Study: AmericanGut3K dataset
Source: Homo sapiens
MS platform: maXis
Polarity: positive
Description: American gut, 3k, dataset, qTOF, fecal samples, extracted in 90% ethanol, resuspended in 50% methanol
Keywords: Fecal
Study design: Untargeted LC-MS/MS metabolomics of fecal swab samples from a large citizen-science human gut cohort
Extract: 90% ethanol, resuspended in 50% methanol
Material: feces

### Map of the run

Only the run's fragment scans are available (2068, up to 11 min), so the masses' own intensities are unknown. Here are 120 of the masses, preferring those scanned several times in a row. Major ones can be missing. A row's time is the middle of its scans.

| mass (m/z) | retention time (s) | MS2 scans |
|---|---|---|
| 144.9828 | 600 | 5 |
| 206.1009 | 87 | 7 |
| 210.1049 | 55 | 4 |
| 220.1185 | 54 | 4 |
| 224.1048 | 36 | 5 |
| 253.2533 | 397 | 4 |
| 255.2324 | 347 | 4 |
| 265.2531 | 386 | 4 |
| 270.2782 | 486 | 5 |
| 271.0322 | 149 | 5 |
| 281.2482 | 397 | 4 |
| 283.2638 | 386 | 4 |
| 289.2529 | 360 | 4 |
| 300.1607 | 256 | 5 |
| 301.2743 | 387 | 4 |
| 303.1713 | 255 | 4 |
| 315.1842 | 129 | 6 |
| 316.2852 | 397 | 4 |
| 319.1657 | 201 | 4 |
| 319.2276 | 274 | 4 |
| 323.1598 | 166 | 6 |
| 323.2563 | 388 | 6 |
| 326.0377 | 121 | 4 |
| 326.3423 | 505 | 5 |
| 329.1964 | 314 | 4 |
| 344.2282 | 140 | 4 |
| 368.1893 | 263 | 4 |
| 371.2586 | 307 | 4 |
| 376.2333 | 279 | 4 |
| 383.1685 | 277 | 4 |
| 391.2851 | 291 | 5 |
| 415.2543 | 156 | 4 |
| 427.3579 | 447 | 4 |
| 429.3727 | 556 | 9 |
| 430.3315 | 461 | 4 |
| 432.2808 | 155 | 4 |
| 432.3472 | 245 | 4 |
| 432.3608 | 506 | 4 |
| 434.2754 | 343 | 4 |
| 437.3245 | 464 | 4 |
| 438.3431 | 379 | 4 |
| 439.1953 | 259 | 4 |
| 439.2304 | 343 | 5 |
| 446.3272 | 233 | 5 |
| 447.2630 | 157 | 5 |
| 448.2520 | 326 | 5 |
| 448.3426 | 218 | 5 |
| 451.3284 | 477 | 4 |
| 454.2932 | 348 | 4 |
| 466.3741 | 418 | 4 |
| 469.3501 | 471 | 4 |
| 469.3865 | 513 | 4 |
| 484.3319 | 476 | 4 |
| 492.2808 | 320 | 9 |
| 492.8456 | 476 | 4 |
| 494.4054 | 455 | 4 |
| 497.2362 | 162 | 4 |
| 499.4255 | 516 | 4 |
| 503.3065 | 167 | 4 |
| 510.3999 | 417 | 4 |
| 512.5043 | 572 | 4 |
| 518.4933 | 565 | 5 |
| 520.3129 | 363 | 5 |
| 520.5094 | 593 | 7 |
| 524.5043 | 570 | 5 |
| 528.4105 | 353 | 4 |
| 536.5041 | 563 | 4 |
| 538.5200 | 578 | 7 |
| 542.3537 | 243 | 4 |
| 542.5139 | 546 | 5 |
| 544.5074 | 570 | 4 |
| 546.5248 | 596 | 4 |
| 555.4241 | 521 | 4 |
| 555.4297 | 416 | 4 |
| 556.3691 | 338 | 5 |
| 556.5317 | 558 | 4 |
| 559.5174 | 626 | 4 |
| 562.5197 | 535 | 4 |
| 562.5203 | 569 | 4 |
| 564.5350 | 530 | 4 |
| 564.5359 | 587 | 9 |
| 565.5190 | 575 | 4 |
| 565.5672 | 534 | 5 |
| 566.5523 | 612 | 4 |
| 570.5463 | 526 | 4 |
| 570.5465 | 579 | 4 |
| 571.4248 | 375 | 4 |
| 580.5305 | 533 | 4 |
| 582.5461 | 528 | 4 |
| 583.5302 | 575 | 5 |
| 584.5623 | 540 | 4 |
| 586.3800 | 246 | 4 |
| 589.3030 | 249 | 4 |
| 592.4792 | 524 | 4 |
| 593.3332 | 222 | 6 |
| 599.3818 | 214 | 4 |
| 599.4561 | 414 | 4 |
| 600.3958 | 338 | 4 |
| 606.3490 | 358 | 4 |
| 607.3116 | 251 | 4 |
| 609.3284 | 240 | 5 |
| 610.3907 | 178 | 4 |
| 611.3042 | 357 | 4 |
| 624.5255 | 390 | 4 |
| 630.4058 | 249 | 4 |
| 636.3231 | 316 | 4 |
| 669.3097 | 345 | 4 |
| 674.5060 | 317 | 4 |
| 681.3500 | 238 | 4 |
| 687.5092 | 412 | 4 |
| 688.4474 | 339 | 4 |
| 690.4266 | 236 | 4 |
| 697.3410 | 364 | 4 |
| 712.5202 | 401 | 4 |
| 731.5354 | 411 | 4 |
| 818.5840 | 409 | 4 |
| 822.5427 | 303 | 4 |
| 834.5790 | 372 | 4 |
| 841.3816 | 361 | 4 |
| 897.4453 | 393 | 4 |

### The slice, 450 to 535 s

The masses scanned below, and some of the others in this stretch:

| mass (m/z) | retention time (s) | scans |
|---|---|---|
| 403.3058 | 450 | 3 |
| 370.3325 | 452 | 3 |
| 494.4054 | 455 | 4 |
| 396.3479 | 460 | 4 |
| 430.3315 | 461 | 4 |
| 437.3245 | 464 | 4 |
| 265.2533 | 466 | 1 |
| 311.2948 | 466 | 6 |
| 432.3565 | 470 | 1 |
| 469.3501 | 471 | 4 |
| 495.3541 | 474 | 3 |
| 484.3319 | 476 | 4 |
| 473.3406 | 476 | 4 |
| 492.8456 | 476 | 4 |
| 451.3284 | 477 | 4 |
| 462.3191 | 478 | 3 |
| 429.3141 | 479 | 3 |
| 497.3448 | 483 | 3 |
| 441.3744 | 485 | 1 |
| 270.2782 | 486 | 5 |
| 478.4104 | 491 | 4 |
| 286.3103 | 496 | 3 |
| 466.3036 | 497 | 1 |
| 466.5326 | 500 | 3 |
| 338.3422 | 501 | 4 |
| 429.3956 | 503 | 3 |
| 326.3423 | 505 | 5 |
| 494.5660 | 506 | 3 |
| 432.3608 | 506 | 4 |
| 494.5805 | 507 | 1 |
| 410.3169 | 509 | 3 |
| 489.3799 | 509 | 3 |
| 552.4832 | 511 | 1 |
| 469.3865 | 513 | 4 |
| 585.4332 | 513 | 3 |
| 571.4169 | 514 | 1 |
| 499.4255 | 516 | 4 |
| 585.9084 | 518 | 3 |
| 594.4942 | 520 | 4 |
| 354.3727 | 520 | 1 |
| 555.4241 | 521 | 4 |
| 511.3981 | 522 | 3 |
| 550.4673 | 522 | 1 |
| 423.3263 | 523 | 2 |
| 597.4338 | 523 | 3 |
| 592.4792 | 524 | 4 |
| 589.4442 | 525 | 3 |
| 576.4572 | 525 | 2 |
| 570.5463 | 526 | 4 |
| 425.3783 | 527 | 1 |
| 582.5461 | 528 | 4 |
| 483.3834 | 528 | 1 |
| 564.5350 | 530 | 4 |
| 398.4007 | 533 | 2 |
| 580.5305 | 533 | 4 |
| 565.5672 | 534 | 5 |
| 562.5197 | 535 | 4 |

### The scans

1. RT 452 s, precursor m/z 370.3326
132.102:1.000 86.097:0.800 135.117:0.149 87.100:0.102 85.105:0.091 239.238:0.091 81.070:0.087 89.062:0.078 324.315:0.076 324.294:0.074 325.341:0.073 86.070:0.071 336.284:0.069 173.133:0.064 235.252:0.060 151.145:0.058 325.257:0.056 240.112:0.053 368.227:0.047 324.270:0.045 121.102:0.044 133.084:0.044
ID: Composition C22H44NO3+; not identified further.
Assigned peaks:
81.070 C6H9+
86.097 C5H12N+
121.102 C9H13+
132.102 C6H14NO2+
135.117 C10H15+
173.133 C13H17+
239.238 C16H31O+ (C6H13NO2 lost)

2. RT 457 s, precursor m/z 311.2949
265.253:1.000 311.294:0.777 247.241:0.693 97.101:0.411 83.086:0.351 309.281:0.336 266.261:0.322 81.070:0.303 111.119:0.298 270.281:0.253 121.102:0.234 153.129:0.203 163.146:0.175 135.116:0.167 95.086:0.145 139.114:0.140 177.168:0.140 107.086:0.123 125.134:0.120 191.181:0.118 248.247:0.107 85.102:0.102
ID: Likely formula C20H38O2 ([M+H]+, ion C20H39O2+). Class: Fatty Acyls.
Assigned peaks:
81.070 C6H9+
83.086 C6H11+
85.102 C6H13+
95.086 C7H11+
97.101 C7H13+
107.086 C8H11+
121.102 C9H13+
135.116 C10H15+
247.241 C18H31+
265.253 C18H33O+ (C2H6O lost)
311.294 C20H39O2+ (precursor)

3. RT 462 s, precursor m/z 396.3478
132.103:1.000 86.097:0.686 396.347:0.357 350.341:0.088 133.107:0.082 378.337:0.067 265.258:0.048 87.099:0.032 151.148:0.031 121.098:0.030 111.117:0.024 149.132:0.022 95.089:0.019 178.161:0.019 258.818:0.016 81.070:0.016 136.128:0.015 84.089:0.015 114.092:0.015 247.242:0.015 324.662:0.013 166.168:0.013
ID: [M+H]+ of FA 18:1 amide of leucine, C24H45NO3; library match, given at the level the spectrum supports. Belongs to N-acyl amide.
Assigned peaks:
81.070 C6H9+
86.097 C5H12N+
111.117 C8H15+
132.103 C6H14NO2+
149.132 C11H17+
151.148 C11H19+
247.242 C18H31+ (C6H15NO3 lost)
350.341 C23H44NO+ (CH2O2 lost)
396.347 C24H46NO3+ (precursor)

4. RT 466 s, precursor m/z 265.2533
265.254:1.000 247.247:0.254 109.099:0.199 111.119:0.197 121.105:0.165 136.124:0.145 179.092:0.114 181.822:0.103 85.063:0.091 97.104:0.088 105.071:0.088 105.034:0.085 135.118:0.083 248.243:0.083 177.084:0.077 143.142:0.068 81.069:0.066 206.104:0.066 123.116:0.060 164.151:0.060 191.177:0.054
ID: Composition C18H33O+; not identified further.

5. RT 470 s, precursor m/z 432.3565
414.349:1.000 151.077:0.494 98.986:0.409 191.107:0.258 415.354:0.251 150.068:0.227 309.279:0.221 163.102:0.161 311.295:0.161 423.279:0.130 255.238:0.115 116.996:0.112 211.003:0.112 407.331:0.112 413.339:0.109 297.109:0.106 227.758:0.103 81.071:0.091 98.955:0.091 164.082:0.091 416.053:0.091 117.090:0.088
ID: Tentative composition C26H46N3O2+. A better scan would help confirm this.

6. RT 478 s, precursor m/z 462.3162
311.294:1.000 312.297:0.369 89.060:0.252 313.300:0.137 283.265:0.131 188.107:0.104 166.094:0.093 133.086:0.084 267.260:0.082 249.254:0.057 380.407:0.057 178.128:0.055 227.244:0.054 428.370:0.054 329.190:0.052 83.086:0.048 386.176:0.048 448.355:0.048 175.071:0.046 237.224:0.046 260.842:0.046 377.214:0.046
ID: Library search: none. No confident formula. Low-mass fragments fit 89.060 C4H9O2+.

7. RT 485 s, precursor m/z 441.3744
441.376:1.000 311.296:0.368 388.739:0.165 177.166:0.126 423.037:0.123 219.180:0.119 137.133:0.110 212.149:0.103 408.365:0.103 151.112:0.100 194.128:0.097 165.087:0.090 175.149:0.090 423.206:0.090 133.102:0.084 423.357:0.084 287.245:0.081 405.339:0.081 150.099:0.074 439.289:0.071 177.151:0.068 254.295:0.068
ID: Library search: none. No confident formula. Low-mass fragments fit 151.112 C10H15O+, 137.133 C10H17+.

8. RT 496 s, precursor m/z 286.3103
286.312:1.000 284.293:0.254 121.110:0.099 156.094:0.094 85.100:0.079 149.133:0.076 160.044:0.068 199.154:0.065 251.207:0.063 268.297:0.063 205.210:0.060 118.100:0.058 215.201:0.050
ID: Composition C18H40NO+; not identified further. A better scan would help confirm this.

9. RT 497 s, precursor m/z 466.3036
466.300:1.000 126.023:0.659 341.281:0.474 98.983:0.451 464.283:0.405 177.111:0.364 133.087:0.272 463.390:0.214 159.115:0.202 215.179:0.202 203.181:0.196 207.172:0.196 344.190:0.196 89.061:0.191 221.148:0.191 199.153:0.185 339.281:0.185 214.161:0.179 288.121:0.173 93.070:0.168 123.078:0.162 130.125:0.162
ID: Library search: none. No confident formula. Low-mass fragments fit 93.070 C7H9+.

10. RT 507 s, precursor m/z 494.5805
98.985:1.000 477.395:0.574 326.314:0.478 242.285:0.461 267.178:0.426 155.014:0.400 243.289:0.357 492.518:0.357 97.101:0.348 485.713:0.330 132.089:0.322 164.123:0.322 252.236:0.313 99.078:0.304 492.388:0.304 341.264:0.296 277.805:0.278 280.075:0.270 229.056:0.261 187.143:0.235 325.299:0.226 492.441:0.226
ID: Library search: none. No confident formula. Low-mass fragments fit 97.101 C7H13+.

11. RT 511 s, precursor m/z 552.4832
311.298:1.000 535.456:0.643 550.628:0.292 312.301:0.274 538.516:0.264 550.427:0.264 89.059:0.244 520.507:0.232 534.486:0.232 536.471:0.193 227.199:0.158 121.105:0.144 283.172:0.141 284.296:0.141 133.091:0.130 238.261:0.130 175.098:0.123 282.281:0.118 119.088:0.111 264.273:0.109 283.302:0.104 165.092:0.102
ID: Composition C30H66NO7+; not identified further. A better scan would help confirm this.

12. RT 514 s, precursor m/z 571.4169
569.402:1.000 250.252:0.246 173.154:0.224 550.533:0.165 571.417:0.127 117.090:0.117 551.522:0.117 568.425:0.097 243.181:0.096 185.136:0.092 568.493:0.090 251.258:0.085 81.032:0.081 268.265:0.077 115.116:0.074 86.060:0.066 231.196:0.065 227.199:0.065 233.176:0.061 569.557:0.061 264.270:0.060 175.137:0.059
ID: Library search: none. No confident formula. Low-mass fragments fit 173.154 C10H21O2+, 86.060 C4H8NO+.

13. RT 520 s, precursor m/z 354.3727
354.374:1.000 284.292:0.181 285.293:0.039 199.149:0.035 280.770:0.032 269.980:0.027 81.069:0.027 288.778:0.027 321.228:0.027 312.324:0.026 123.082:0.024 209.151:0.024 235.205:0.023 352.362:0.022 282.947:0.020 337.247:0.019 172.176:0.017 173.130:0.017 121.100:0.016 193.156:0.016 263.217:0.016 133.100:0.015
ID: Composition C23H48NO+; not identified further. A better scan would help confirm this.

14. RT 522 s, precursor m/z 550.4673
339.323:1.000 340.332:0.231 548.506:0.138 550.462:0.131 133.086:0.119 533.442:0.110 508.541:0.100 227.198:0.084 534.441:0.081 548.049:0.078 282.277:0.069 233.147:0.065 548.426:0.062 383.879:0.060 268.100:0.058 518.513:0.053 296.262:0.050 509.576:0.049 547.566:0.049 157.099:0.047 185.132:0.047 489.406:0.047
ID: Tentative composition C30H64NO7+. A better scan would help confirm this. Much of the strong signal is not assigned to this ion.

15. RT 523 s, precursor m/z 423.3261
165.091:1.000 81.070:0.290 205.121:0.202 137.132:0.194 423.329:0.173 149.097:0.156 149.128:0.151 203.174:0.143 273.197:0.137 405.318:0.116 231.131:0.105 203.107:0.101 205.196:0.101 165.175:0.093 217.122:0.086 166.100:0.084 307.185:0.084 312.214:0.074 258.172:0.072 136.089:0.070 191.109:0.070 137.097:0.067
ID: Composition C29H43O2+; not identified further. Class: Prenol lipids.
Possible structures (probability):
CC(C)=CCCC(C)=CC=CC(C)=CCCC1(C)CCc2c(C)c(O)c(C)c(C)c2O1 as [M+H]+, p=0.09
Vatiquinone, CC(C)=CCCC(C)=CCCC(C)=CCCC(C)(O)CCC1=C(C)C(=O)C(C)=C(C)C1=O as [M+H-H2O]+, p=0.08
none of these, p=0.83
Assigned peaks:
81.070 C6H9+
137.097 C9H13O+
137.132 C10H17+
149.097 C10H13O+
165.091 C10H13O2+
203.107 C13H15O2+
205.196 C15H25+
217.122 C14H17O2+
423.329 C29H43O2+ (precursor)

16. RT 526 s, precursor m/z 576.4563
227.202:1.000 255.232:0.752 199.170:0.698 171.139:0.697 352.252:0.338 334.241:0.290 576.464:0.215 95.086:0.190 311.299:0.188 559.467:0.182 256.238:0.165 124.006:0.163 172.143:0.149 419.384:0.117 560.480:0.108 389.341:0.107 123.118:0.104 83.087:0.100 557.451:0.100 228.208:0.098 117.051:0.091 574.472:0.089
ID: Tentative composition C32H63O8+. The selected precursor is its M+1 isotope peak.

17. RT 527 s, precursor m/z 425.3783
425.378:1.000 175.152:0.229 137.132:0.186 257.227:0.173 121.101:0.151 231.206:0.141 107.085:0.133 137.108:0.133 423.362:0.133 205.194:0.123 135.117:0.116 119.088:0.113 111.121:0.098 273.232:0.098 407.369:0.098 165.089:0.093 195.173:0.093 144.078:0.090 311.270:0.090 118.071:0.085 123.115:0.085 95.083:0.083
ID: Tentative composition C30H49O+.

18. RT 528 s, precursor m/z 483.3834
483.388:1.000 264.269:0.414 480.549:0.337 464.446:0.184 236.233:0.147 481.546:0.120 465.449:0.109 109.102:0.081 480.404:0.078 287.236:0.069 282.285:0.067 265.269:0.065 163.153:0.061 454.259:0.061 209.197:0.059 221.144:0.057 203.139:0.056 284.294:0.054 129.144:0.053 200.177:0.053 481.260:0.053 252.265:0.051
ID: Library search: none. No confident formula. Low-mass fragments fit 109.102 C8H13+.

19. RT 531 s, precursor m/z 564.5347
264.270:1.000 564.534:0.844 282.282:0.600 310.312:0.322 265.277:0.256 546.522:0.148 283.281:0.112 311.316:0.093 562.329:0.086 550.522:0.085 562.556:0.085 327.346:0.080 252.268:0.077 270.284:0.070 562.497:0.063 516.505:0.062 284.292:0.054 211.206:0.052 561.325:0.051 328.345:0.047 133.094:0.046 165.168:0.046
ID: Probably Cer 36:2;O2, C36H69NO3, as [M+H]+.
Assigned peaks:
211.206 C14H27O+
264.270 C18H34N+
550.522 C35H68NO3+ (CH2 lost)
564.534 C36H70NO3+ (precursor)

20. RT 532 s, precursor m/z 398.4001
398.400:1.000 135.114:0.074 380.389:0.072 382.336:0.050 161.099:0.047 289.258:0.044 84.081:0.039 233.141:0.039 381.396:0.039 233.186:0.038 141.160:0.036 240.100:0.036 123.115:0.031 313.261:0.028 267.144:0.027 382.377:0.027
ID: Composition C25H52NO2+; not identified further. A better scan would help confirm this.

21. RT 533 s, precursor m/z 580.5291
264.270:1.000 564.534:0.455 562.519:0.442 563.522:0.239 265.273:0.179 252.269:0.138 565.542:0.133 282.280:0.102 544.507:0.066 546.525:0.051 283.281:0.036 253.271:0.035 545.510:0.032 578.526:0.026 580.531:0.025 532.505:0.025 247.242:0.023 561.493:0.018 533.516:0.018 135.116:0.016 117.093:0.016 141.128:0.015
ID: Likely formula C36H69NO4 ([M+H]+, ion C36H70NO4+). Class: Sphingolipids.
Assigned peaks:
252.269 C17H34N+
264.270 C18H34N+
282.280 C18H36NO+
562.519 C36H68NO3+ (H2O lost)
580.531 C36H70NO4+ (precursor)

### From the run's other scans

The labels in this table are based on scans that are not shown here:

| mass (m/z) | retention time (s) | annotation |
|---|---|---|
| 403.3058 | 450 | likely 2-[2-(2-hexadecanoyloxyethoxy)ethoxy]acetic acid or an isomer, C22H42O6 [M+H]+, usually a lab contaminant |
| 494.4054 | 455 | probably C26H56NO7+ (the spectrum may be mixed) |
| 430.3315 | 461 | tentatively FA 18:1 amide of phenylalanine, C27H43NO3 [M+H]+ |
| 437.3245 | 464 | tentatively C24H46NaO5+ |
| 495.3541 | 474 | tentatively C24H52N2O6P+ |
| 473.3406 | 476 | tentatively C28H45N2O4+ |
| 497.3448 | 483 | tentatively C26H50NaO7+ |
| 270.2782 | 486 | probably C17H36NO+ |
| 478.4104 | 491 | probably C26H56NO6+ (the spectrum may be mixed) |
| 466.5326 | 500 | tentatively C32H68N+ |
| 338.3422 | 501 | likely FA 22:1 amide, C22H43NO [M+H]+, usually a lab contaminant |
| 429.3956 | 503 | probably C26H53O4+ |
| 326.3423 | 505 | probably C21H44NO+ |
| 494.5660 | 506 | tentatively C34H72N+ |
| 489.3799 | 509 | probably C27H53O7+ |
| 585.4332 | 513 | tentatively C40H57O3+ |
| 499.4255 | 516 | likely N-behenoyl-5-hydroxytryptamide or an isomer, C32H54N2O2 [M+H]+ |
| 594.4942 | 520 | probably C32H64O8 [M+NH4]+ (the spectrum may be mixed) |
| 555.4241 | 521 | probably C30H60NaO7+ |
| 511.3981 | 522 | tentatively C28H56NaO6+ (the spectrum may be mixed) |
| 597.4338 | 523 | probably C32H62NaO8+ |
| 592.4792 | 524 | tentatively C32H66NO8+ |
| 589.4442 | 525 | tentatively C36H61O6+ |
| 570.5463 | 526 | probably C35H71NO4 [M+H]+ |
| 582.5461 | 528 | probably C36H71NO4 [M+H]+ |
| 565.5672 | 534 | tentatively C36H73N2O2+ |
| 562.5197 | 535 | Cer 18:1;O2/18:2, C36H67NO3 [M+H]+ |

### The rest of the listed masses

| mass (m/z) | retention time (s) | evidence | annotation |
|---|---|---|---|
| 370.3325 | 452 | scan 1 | C22H44NO3+ |
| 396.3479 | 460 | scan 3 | putatively FA 18:1 amide of leucine, C24H45NO3 [M+H]+ |
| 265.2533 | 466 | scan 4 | probably C18H33O+ |
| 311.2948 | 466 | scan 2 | probably C20H38O2 [M+H]+ |
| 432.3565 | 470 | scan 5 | tentatively C26H46N3O2+ |
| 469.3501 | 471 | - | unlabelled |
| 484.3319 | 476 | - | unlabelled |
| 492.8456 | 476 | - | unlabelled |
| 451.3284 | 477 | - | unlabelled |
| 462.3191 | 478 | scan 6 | unlabelled |
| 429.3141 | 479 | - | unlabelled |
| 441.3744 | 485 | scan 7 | unlabelled |
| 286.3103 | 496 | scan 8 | probably C18H40NO+ |
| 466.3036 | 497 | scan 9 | unlabelled |
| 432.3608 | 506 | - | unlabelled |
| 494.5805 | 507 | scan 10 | unlabelled |
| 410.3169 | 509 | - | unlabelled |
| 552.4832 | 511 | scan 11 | probably C30H66NO7+ |
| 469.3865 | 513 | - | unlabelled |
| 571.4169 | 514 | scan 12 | unlabelled |
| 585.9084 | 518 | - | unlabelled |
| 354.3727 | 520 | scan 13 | probably C23H48NO+ |
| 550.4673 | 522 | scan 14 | tentatively C30H64NO7+ (the spectrum may be mixed) |
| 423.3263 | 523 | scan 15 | C29H43O2+ |
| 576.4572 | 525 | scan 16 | perhaps an isotope peak of C32H63O8+ |
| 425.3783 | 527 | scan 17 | tentatively C30H49O+ |
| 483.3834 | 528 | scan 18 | unlabelled |
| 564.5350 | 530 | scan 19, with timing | likely Cer 36:2;O2, C36H69NO3 [M+H]+, though it may just be [M+H-H2O]+ of the molecule that gives 582.5461 (C36H71NO4) |
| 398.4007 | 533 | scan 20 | probably C25H52NO2+ |
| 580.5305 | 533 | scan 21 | probably C36H69NO4 [M+H]+ |